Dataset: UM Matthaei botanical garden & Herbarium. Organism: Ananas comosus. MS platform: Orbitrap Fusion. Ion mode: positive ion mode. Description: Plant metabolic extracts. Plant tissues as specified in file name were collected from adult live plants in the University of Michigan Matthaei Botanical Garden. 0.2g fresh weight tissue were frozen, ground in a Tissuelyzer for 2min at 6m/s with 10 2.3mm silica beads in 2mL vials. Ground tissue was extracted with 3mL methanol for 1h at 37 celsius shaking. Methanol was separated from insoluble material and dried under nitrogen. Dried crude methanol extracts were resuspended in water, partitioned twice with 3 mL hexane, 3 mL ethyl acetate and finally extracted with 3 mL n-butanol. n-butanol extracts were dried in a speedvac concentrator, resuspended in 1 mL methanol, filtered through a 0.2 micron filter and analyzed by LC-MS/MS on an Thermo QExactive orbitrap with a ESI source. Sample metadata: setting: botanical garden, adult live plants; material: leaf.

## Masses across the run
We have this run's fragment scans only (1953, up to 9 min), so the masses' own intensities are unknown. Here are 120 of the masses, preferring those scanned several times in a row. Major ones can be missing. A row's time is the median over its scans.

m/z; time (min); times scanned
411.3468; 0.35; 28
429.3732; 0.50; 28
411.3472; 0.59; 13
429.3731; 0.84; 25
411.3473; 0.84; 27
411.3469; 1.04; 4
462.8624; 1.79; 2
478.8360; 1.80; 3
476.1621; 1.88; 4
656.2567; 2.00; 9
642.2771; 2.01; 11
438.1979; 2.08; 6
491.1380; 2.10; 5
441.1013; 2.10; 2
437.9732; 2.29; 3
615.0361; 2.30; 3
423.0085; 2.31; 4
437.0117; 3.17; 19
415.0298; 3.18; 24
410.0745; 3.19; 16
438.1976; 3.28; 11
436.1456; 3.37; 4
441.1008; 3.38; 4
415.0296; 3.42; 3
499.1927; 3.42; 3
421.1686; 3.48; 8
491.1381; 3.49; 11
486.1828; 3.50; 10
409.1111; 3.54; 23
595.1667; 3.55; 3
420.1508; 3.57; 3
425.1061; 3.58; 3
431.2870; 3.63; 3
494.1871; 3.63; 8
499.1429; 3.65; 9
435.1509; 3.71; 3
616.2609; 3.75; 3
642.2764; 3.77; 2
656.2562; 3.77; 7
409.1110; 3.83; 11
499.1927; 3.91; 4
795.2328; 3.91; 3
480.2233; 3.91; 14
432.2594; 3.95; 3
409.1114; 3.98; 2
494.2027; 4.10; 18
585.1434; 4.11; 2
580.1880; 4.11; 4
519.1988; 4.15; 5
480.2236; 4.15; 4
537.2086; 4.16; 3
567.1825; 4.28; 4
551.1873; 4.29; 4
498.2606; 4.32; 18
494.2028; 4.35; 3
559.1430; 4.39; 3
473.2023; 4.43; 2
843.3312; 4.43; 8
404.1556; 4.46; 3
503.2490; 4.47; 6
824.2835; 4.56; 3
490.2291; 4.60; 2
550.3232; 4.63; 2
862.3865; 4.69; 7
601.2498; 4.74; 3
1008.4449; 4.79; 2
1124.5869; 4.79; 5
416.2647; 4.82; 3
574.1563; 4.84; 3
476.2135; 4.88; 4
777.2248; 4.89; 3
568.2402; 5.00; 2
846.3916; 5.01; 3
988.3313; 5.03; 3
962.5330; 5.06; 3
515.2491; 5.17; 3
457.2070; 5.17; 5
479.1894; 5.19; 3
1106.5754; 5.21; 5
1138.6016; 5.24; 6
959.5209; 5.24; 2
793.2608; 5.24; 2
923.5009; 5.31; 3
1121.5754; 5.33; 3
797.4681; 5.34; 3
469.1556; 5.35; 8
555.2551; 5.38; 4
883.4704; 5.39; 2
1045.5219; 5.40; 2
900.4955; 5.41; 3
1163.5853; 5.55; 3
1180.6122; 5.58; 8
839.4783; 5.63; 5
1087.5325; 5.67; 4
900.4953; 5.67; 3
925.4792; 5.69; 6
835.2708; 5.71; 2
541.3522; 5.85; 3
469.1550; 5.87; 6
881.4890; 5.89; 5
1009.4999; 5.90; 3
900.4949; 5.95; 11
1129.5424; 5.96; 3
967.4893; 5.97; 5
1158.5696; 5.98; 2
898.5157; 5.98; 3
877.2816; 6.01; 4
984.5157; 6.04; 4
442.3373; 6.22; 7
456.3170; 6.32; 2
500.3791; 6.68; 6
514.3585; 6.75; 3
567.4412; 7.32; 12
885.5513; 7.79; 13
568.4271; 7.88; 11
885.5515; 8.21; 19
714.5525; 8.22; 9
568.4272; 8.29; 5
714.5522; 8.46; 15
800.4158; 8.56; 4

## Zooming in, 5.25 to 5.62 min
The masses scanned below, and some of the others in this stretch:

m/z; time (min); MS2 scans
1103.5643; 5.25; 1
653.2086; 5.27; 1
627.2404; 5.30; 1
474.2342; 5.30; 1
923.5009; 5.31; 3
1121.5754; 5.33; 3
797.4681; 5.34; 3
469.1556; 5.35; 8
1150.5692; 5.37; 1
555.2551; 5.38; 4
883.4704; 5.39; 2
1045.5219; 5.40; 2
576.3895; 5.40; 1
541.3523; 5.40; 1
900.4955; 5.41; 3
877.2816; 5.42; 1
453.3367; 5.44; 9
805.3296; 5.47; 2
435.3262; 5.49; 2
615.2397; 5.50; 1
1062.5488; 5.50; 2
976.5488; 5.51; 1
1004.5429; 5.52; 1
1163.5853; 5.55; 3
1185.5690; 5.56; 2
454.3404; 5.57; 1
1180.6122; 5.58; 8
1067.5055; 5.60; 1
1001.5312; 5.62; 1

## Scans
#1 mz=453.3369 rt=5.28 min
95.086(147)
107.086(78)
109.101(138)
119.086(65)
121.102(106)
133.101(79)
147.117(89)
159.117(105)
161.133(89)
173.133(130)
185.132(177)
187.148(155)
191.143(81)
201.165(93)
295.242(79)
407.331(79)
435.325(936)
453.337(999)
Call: Ion formula C30H45O3+; adduct and structure open.
Peak formulas, by exact mass:
- 95.086 C7H11+
- 107.086 C8H11+
- 109.101 C8H13+
- 119.086 C9H11+
- 121.102 C9H13+
- 133.101 C10H13+
- 147.117 C11H15+
- 159.117 C12H15+
- 161.133 C12H17+
- 173.133 C13H17+
- 185.132 C14H17+
- 187.148 C14H19+
- 191.143 C13H19O+
- 201.165 C15H21+
- 295.242 C22H31+
- 407.331 C29H43O+ (loss of CH2O2)
- 435.325 C30H43O2+ (loss of H2O)
- 453.337 precursor

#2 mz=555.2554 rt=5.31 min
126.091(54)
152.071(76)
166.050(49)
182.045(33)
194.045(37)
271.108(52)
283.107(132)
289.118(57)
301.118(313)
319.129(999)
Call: C26H39N2O11+; most likely C26H38N2O11 as [M+H]+. No structure assigned.
Peak formulas, by exact mass:
- 126.091 C7H12NO+
- 152.071 C8H10NO2+
- 166.050 C8H8NO3+
- 271.108 C15H15N2O3+
- 283.107 C16H15N2O3+
- 289.118 C15H17N2O4+
- 301.118 C16H17N2O4+
- 319.129 C16H19N2O5+

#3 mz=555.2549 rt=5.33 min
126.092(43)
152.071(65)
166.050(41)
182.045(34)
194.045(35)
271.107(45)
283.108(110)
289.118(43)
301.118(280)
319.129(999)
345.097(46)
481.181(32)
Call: C26H39N2O11+; most likely C26H38N2O11 as [M+H]+. No structure assigned.
Peak formulas, by exact mass:
- 126.092 C7H12NO+
- 152.071 C8H10NO2+
- 166.050 C8H8NO3+
- 271.107 C15H15N2O3+
- 283.108 C16H15N2O3+
- 289.118 C15H17N2O4+
- 301.118 C16H17N2O4+
- 319.129 C16H19N2O5+

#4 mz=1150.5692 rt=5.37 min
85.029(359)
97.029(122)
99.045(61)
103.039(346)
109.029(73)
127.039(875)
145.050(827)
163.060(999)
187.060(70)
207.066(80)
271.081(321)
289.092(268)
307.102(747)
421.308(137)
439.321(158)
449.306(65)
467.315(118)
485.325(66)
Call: [M+NH4]+ of C54H84O25; a weak lead is CC1(C)CCC2(C(=O)OC3OC(COC4OC(COC(=O)CC(C)(O)CC(=O)O)C(O)C(O)C4O)C(O)C(OC4OC(CO)C(O)C(O)C4O)C3O)C(O)CC3(C)C(=CCC4C5(C)CCC(O)C(C)(C(=O)O)C5CCC43C)C2C1 or something close to it.
Peak formulas, by exact mass:
- 85.029 C4H5O2+
- 97.029 C5H5O2+
- 99.045 C5H7O2+
- 103.039 C4H7O3+
- 109.029 C6H5O2+
- 145.050 C6H9O4+
- 163.060 C6H11O5+
- 187.060 C8H11O5+
- 207.066 C11H11O4+
- 271.081 C12H15O7+
- 289.092 C12H17O8+
- 307.102 C12H19O9+
- 421.308 C29H41O2+
- 439.321 C29H43O3+
- 449.306 C30H41O3+
- 467.315 C30H43O4+
- 485.325 C30H45O5+

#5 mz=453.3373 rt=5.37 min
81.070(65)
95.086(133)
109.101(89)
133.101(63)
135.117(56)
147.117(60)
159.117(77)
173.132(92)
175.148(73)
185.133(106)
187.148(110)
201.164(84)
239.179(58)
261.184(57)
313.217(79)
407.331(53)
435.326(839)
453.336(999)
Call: Ion formula C30H45O3+; adduct and structure open. May be an in-source fragment.
Peak formulas, by exact mass:
- 81.070 C6H9+
- 95.086 C7H11+
- 109.101 C8H13+
- 133.101 C10H13+
- 135.117 C10H15+
- 147.117 C11H15+
- 159.117 C12H15+
- 173.132 C13H17+
- 175.148 C13H19+
- 185.133 C14H17+
- 187.148 C14H19+
- 201.164 C15H21+
- 239.179 C18H23+
- 261.184 C17H25O2+
- 313.217 C21H29O2+
- 407.331 C29H43O+ (loss of CH2O2)
- 435.326 C30H43O2+ (loss of H2O)
- 453.336 precursor

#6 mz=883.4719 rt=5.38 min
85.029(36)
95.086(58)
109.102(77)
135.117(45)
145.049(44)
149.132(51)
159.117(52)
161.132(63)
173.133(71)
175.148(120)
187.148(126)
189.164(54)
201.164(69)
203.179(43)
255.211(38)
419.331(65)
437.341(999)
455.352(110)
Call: Ion formula C45H71O17+; adduct and structure open.
Peak formulas, by exact mass:
- 95.086 C7H11+
- 109.102 C8H13+
- 135.117 C10H15+
- 145.049 C6H9O4+
- 149.132 C11H17+
- 159.117 C12H15+
- 161.132 C12H17+
- 173.133 C13H17+
- 175.148 C13H19+
- 187.148 C14H19+
- 189.164 C14H21+
- 201.164 C15H21+
- 203.179 C15H23+
- 419.331 C30H43O+
- 437.341 C30H45O2+
- 455.352 C30H47O3+

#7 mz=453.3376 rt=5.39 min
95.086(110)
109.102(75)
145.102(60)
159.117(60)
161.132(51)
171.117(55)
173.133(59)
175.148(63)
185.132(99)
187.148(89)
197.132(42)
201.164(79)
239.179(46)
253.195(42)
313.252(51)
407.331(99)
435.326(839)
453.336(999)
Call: Ion formula C30H45O3+; adduct and structure open. May be an in-source fragment.
Peak formulas, by exact mass:
- 95.086 C7H11+
- 109.102 C8H13+
- 145.102 C11H13+
- 159.117 C12H15+
- 171.117 C13H15+
- 173.133 C13H17+
- 175.148 C13H19+
- 185.132 C14H17+
- 187.148 C14H19+
- 197.132 C15H17+
- 201.164 C15H21+
- 239.179 C18H23+
- 253.195 C19H25+
- 313.252 C22H33O+
- 407.331 C29H43O+ (loss of CH2O2)
- 435.326 C30H43O2+ (loss of H2O)
- 453.336 precursor

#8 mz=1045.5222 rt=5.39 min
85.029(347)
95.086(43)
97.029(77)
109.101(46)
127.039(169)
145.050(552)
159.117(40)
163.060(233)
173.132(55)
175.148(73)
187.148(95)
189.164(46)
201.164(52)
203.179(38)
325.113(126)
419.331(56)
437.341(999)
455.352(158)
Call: Ion formula C51H81O22+; adduct and structure open. Class: Prenol lipids.
Peak formulas, by exact mass:
- 85.029 C4H5O2+
- 95.086 C7H11+
- 97.029 C5H5O2+
- 109.101 C8H13+
- 145.050 C6H9O4+
- 163.060 C6H11O5+
- 173.132 C13H17+
- 175.148 C13H19+
- 187.148 C14H19+
- 189.164 C14H21+
- 201.164 C15H21+
- 325.113 C12H21O10+
- 419.331 C30H43O+
- 437.341 C30H45O2+
- 455.352 C30H47O3+

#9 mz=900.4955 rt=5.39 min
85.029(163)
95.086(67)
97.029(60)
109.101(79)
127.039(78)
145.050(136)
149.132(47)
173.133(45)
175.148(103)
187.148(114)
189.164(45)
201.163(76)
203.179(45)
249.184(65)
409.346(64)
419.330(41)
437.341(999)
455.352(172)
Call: C45H74NO17+; most likely C45H70O17 as [M+NH4]+. No structure assigned.
Peak formulas, by exact mass:
- 85.029 C4H5O2+
- 95.086 C7H11+
- 97.029 C5H5O2+
- 109.101 C8H13+
- 145.050 C6H9O4+
- 149.132 C11H17+
- 173.133 C13H17+
- 175.148 C13H19+
- 187.148 C14H19+
- 189.164 C14H21+
- 201.163 C15H21+
- 203.179 C15H23+
- 249.184 C16H25O2+
- 409.346 C29H45O+
- 419.330 C30H43O+
- 437.341 C30H45O2+
- 455.352 C30H47O3+

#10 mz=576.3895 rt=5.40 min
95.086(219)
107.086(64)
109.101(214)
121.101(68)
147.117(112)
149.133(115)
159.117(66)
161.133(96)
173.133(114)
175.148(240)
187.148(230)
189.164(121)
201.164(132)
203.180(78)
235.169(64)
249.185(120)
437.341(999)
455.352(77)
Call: Ion formula C33H54NO7+; adduct and structure open.
Peak formulas, by exact mass:
- 95.086 C7H11+
- 107.086 C8H11+
- 109.101 C8H13+
- 121.101 C9H13+
- 147.117 C11H15+
- 149.133 C11H17+
- 159.117 C12H15+
- 161.133 C12H17+
- 173.133 C13H17+
- 175.148 C13H19+
- 187.148 C14H19+
- 189.164 C14H21+
- 201.164 C15H21+
- 203.180 C15H23+
- 235.169 C15H23O2+
- 249.185 C16H25O2+
- 437.341 C30H45O2+
- 455.352 C30H47O3+

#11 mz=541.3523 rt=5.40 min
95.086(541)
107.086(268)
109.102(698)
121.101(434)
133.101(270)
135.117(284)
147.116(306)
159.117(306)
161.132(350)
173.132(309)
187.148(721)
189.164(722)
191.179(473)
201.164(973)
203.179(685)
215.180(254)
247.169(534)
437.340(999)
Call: Ion formula C33H49O6+; adduct and structure open. Class: Prenol lipids.
Peak formulas, by exact mass:
- 95.086 C7H11+
- 107.086 C8H11+
- 109.102 C8H13+
- 121.101 C9H13+
- 133.101 C10H13+
- 135.117 C10H15+
- 147.116 C11H15+
- 159.117 C12H15+
- 161.132 C12H17+
- 173.132 C13H17+
- 187.148 C14H19+
- 189.164 C14H21+
- 191.179 C14H23+
- 201.164 C15H21+
- 203.179 C15H23+
- 215.180 C16H23+
- 247.169 C16H23O2+
- 437.340 C30H45O2+

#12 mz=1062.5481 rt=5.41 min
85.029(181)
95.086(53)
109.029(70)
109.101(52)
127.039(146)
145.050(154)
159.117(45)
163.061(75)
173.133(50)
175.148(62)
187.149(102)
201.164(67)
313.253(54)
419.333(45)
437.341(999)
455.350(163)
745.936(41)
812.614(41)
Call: Ion formula C51H84NO22+; adduct and structure open. This ion alone may not settle the call.
Peak formulas, by exact mass:
- 85.029 C4H5O2+
- 95.086 C7H11+
- 109.029 C6H5O2+
- 109.101 C8H13+
- 145.050 C6H9O4+
- 159.117 C12H15+
- 163.061 C6H11O5+
- 173.133 C13H17+
- 175.148 C13H19+
- 187.149 C14H19+
- 201.164 C15H21+
- 313.253 C22H33O+
- 419.333 C30H43O+
- 437.341 C30H45O2+
- 455.350 C30H47O3+

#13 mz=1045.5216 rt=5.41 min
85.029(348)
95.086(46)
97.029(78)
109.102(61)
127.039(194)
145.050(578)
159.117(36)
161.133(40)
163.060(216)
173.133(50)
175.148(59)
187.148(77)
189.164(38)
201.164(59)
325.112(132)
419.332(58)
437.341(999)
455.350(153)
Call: C51H81O22+; most likely C51H80O22 as [M+H]+. No structure assigned.
Peak formulas, by exact mass:
- 85.029 C4H5O2+
- 95.086 C7H11+
- 97.029 C5H5O2+
- 109.102 C8H13+
- 145.050 C6H9O4+
- 161.133 C12H17+
- 163.060 C6H11O5+
- 173.133 C13H17+
- 175.148 C13H19+
- 187.148 C14H19+
- 201.164 C15H21+
- 325.112 C12H21O10+
- 419.332 C30H43O+
- 437.341 C30H45O2+
- 455.350 C30H47O3+

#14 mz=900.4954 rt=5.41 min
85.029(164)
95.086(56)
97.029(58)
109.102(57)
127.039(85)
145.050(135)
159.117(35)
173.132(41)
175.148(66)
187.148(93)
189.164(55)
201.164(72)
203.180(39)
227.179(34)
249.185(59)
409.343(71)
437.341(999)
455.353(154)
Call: C45H74NO17+; most likely C45H70O17 as [M+NH4]+. No structure assigned.
Peak formulas, by exact mass:
- 85.029 C4H5O2+
- 95.086 C7H11+
- 97.029 C5H5O2+
- 109.102 C8H13+
- 145.050 C6H9O4+
- 173.132 C13H17+
- 175.148 C13H19+
- 187.148 C14H19+
- 189.164 C14H21+
- 201.164 C15H21+
- 249.185 C16H25O2+
- 437.341 C30H45O2+
- 455.353 C30H47O3+

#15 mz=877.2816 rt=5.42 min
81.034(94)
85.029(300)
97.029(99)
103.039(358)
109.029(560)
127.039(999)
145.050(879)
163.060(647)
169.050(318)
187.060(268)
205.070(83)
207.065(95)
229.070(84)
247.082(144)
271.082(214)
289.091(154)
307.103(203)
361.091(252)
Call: Ion formula probably C34H53O26+.
Peak formulas, by exact mass:
- 81.034 C5H5O+
- 85.029 C4H5O2+
- 97.029 C5H5O2+
- 103.039 C4H7O3+
- 109.029 C6H5O2+
- 145.050 C6H9O4+
- 163.060 C6H11O5+
- 169.050 C8H9O4+
- 187.060 C8H11O5+
- 205.070 C8H13O6+
- 207.065 C11H11O4+
- 229.070 C10H13O6+
- 247.082 C10H15O7+
- 271.082 C12H15O7+
- 289.091 C12H17O8+
- 307.103 C12H19O9+
- 361.091 C18H17O8+

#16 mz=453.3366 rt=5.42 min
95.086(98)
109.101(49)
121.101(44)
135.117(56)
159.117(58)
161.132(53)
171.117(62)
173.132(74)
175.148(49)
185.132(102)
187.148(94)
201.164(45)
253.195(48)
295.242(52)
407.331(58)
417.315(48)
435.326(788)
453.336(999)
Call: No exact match. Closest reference: Maslinic acid, CC1(C)CCC2(C(=O)O)CCC3(C)C(=CCC4C5(C)CC(O)C(O)C(C)(C)C5CCC43C)C2C1 ([M+H-H2O]+ 455.3520), shifted by -2.0157 (-H2). 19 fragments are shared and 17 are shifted. Ion formula C30H45O3+. The link is tentative.
Peak formulas, by exact mass:
- 95.086 C7H11+
- 109.101 C8H13+
- 121.101 C9H13+
- 135.117 C10H15+
- 159.117 C12H15+
- 161.132 C12H17+
- 171.117 C13H15+
- 173.132 C13H17+
- 175.148 C13H19+
- 185.132 C14H17+
- 187.148 C14H19+
- 201.164 C15H21+
- 253.195 C19H25+
- 407.331 C29H43O+ (loss of CH2O2)
- 435.326 C30H43O2+ (loss of H2O)
- 453.336 precursor

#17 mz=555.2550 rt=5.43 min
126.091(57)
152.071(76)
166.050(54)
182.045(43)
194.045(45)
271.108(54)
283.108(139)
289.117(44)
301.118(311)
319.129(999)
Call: C26H39N2O11+; most likely C26H38N2O11 as [M+H]+. No structure assigned.
Peak formulas, by exact mass:
- 126.091 C7H12NO+
- 152.071 C8H10NO2+
- 166.050 C8H8NO3+
- 182.045 C8H8NO4+
- 194.045 C9H8NO4+
- 271.108 C15H15N2O3+
- 283.108 C16H15N2O3+
- 289.117 C15H17N2O4+
- 301.118 C16H17N2O4+
- 319.129 C16H19N2O5+

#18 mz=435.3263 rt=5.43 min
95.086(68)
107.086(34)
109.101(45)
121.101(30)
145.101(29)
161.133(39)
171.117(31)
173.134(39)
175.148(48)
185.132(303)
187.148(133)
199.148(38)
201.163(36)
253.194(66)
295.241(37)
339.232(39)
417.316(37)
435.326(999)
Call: Ion formula C30H43O2+; adduct and structure open. May be an in-source fragment.
Peak formulas, by exact mass:
- 95.086 C7H11+
- 107.086 C8H11+
- 109.101 C8H13+
- 121.101 C9H13+
- 145.101 C11H13+
- 161.133 C12H17+
- 171.117 C13H15+
- 173.134 C13H17+
- 175.148 C13H19+
- 185.132 C14H17+
- 187.148 C14H19+
- 199.148 C15H19+
- 201.163 C15H21+
- 253.194 C19H25+
- 295.241 C22H31+
- 339.232 C23H31O2+ (loss of C7H12)
- 417.316 C30H41O+ (loss of H2O)
- 435.326 precursor

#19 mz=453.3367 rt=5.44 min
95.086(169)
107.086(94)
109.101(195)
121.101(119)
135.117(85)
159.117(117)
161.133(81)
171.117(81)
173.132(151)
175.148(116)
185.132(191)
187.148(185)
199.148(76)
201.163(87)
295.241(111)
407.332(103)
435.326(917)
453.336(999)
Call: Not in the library, but it fragments like Betulonic acid (C=C(C)C1CCC2(C(=O)O)CCC3(C)C(CCC4C5(C)CCC(=O)C(C)(C)C5CCC43C)C12) offset by -2.0157 = -H2. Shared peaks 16, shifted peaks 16. That gives C30H44O3 ([M+H]+). The scaffold is a hypothesis.
Peak formulas, by exact mass:
- 95.086 C7H11+
- 107.086 C8H11+
- 109.101 C8H13+
- 121.101 C9H13+
- 135.117 C10H15+
- 159.117 C12H15+
- 161.133 C12H17+
- 171.117 C13H15+
- 173.132 C13H17+
- 175.148 C13H19+
- 185.132 C14H17+
- 187.148 C14H19+
- 199.148 C15H19+
- 201.163 C15H21+
- 407.332 C29H43O+ (loss of CH2O2)
- 435.326 C30H43O2+ (loss of H2O)
- 453.336 precursor

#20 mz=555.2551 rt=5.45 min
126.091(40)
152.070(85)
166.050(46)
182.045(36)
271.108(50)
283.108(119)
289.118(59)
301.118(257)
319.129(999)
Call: C26H39N2O11+; most likely C26H38N2O11 as [M+H]+. No structure assigned.
Peak formulas, by exact mass:
- 152.070 C8H10NO2+
- 166.050 C8H8NO3+
- 271.108 C15H15N2O3+
- 283.108 C16H15N2O3+
- 289.118 C15H17N2O4+
- 301.118 C16H17N2O4+
- 319.129 C16H19N2O5+

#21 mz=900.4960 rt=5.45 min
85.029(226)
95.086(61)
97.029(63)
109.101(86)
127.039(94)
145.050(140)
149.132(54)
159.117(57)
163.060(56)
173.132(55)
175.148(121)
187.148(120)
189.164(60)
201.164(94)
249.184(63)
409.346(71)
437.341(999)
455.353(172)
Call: C45H74NO17+; most likely C45H70O17 as [M+NH4]+. No structure assigned.
Peak formulas, by exact mass:
- 85.029 C4H5O2+
- 95.086 C7H11+
- 97.029 C5H5O2+
- 109.101 C8H13+
- 145.050 C6H9O4+
- 149.132 C11H17+
- 159.117 C12H15+
- 163.060 C6H11O5+
- 173.132 C13H17+
- 175.148 C13H19+
- 187.148 C14H19+
- 189.164 C14H21+
- 201.164 C15H21+
- 249.184 C16H25O2+
- 409.346 C29H45O+
- 437.341 C30H45O2+
- 455.353 C30H47O3+

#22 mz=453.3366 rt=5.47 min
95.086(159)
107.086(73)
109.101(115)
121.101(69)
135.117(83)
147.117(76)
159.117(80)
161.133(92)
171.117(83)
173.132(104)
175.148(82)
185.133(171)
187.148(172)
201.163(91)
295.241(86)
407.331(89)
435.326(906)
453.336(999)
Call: Level 3: related to the [M+H-H2O]+ ion of Maslinic acid, CC1(C)CCC2(C(=O)O)CCC3(C)C(=CCC4C5(C)CC(O)C(O)C(C)(C)C5CCC43C)C2C1, with -H2 (-2.0157 Da). 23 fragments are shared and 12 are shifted. That gives C30H45O3+. The formula is firmer than the structure.
Peak formulas, by exact mass:
- 95.086 C7H11+
- 107.086 C8H11+
- 109.101 C8H13+
- 121.101 C9H13+
- 135.117 C10H15+
- 147.117 C11H15+
- 159.117 C12H15+
- 161.133 C12H17+
- 171.117 C13H15+
- 173.132 C13H17+
- 175.148 C13H19+
- 185.133 C14H17+
- 187.148 C14H19+
- 201.163 C15H21+
- 407.331 C29H43O+ (loss of CH2O2)
- 435.326 C30H43O2+ (loss of H2O)
- 453.336 precursor

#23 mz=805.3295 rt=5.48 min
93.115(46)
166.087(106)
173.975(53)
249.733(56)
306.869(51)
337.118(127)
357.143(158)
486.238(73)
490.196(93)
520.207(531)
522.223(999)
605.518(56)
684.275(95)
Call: C41H49N4O13+; most likely C41H48N4O13 as [M+H]+. No structure assigned. Class: Tetrapyrroles and derivatives.
Peak formulas, by exact mass:
- 166.087 C9H12NO2+
- 337.118 C19H17N2O4+
- 486.238 C29H32N3O4+
- 520.207 C28H30N3O7+
- 522.223 C28H32N3O7+
- 684.275 C34H42N3O12+

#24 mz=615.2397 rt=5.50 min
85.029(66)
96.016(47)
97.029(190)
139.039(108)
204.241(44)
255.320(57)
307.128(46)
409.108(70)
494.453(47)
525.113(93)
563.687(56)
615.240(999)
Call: Low-mass fragments fit 97.029 C5H5O2+, 85.029 C4H5O2+. Ranked ion formulas (unconfirmed): C27H39N2O14+, score 0.15.

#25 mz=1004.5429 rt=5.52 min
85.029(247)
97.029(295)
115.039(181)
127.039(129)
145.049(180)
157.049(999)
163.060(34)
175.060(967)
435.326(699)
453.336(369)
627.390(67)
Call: C49H82NO20+; most likely C49H78O20 as [M+NH4]+. No structure assigned. Class: Steroids and steroid derivatives.
Peak formulas, by exact mass:
- 85.029 C4H5O2+
- 97.029 C5H5O2+
- 115.039 C5H7O3+
- 145.049 C6H9O4+
- 157.049 C7H9O4+
- 175.060 C7H11O5+
- 435.326 C30H43O2+
- 453.336 C30H45O3+
- 627.390 C37H55O8+
Possible structures for C49H78O20 [M+NH4]+ (probability):
- CC(=O)OC1C(OC2CCC3(C)C(CCC4(C)C3CC=C3C5C(C(=O)OC6OC(CO)C(O)C(O)C6O)(CCC34C)CC(O)C(C)C5(C)O)C2(C)C)OCC(O)C1OC1OC(CO)C(O)C(O)C1O, p=7%
- CC(=O)OC1C(OC2CCC34CC35CCC3(C)C6C(C)CC7OC6(OC7C(C)(C)OC6OC(CO)C(O)C(O)C6O)C(O)C3(C)C5CCC4C2(C)C)OCC(O)C1OC1OC(CO)C(O)C(O)C1O (in silico), p=5%
- something else, p=88%

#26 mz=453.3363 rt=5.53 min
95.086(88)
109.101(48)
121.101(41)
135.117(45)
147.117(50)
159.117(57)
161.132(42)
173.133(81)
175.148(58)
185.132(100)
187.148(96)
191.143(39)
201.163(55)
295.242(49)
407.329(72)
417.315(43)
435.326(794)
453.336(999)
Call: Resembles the [M+H-H2O]+ spectrum of Maslinic acid (CC1(C)CCC2(C(=O)O)CCC3(C)C(=CCC4C5(C)CC(O)C(O)C(C)(C)C5CCC43C)C2C1, m/z 455.3520); the precursor differs by -H2. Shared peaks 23, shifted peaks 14. Ion formula C30H45O3+. The formula is firmer than the structure.
Peak formulas, by exact mass:
- 95.086 C7H11+
- 109.101 C8H13+
- 121.101 C9H13+
- 135.117 C10H15+
- 147.117 C11H15+
- 159.117 C12H15+
- 161.132 C12H17+
- 173.133 C13H17+
- 175.148 C13H19+
- 185.132 C14H17+
- 187.148 C14H19+
- 201.163 C15H21+
- 435.326 C30H43O2+ (loss of H2O)
- 453.336 precursor

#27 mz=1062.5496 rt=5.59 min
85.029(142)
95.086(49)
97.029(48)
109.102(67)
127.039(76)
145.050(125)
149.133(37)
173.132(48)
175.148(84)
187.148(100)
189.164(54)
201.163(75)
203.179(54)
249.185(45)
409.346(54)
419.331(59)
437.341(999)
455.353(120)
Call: Ion formula probably C51H84NO22+. This ion alone may not settle the call.
Peak formulas, by exact mass:
- 85.029 C4H5O2+
- 95.086 C7H11+
- 97.029 C5H5O2+
- 109.102 C8H13+
- 145.050 C6H9O4+
- 173.132 C13H17+
- 175.148 C13H19+
- 187.148 C14H19+
- 189.164 C14H21+
- 201.163 C15H21+
- 203.179 C15H23+
- 249.185 C16H25O2+
- 409.346 C29H45O+
- 419.331 C30H43O+
- 437.341 C30H45O2+
- 455.353 C30H47O3+

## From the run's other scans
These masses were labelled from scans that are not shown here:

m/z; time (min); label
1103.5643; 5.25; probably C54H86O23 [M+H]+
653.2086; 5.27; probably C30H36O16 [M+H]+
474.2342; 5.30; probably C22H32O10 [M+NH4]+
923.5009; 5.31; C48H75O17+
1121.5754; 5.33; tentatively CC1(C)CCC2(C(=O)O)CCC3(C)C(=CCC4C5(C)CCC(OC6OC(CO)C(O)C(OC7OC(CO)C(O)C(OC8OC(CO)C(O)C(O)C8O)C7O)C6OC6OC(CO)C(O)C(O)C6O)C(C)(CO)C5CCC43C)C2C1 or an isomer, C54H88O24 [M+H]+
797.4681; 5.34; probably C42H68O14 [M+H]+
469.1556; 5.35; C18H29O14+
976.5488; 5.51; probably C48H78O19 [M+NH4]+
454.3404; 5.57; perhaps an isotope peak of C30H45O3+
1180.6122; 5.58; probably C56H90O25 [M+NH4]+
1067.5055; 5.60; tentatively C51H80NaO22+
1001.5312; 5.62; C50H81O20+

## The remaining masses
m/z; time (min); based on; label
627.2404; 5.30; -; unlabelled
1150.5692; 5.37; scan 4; tentatively CC1(C)CCC2(C(=O)OC3OC(COC4OC(COC(=O)CC(C)(O)CC(=O)O)C(O)C(O)C4O)C(O)C(OC4OC(CO)C(O)C(O)C4O)C3O)C(O)CC3(C)C(=CCC4C5(C)CCC(O)C(C)(C(=O)O)C5CCC43C)C2C1 or an isomer, C54H84O25 [M+NH4]+
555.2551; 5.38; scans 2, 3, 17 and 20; probably C26H38N2O11 [M+H]+
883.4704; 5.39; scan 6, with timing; probably [M+H]+ of the molecule that gives 900.4955 (C45H70O17)
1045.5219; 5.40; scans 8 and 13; probably C51H80O22 [M+H]+
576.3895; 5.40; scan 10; C33H54NO7+
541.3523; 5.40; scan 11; C33H49O6+
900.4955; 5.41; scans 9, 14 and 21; probably C45H70O17 [M+NH4]+
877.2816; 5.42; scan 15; tentatively C34H53O26+
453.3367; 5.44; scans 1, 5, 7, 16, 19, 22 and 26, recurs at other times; probably C30H44O3 [M+H]+ (perhaps background, or a peak's tail)
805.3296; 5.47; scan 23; probably C41H48N4O13 [M+H]+
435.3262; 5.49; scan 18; C30H43O2+
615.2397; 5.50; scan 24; unlabelled
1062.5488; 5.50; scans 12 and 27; probably C51H84NO22+
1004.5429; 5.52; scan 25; probably C49H78O20 [M+NH4]+
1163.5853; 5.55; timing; probably [M+H]+ of the molecule that gives 1180.6122 (C56H90O25)
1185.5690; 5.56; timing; probably [M+Na]+ of the molecule that gives 1180.6122 (C56H90O25)

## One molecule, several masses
- At 5.41 min, 2 masses probably come from one molecule, C45H70O17: 900.4955 [M+NH4]+ and 883.4704 [M+H]+.
- At 5.58 min, 3 masses probably come from one molecule, C56H90O25: 1180.6122 [M+NH4]+, 1163.5853 [M+H]+ and 1185.5690 [M+Na]+.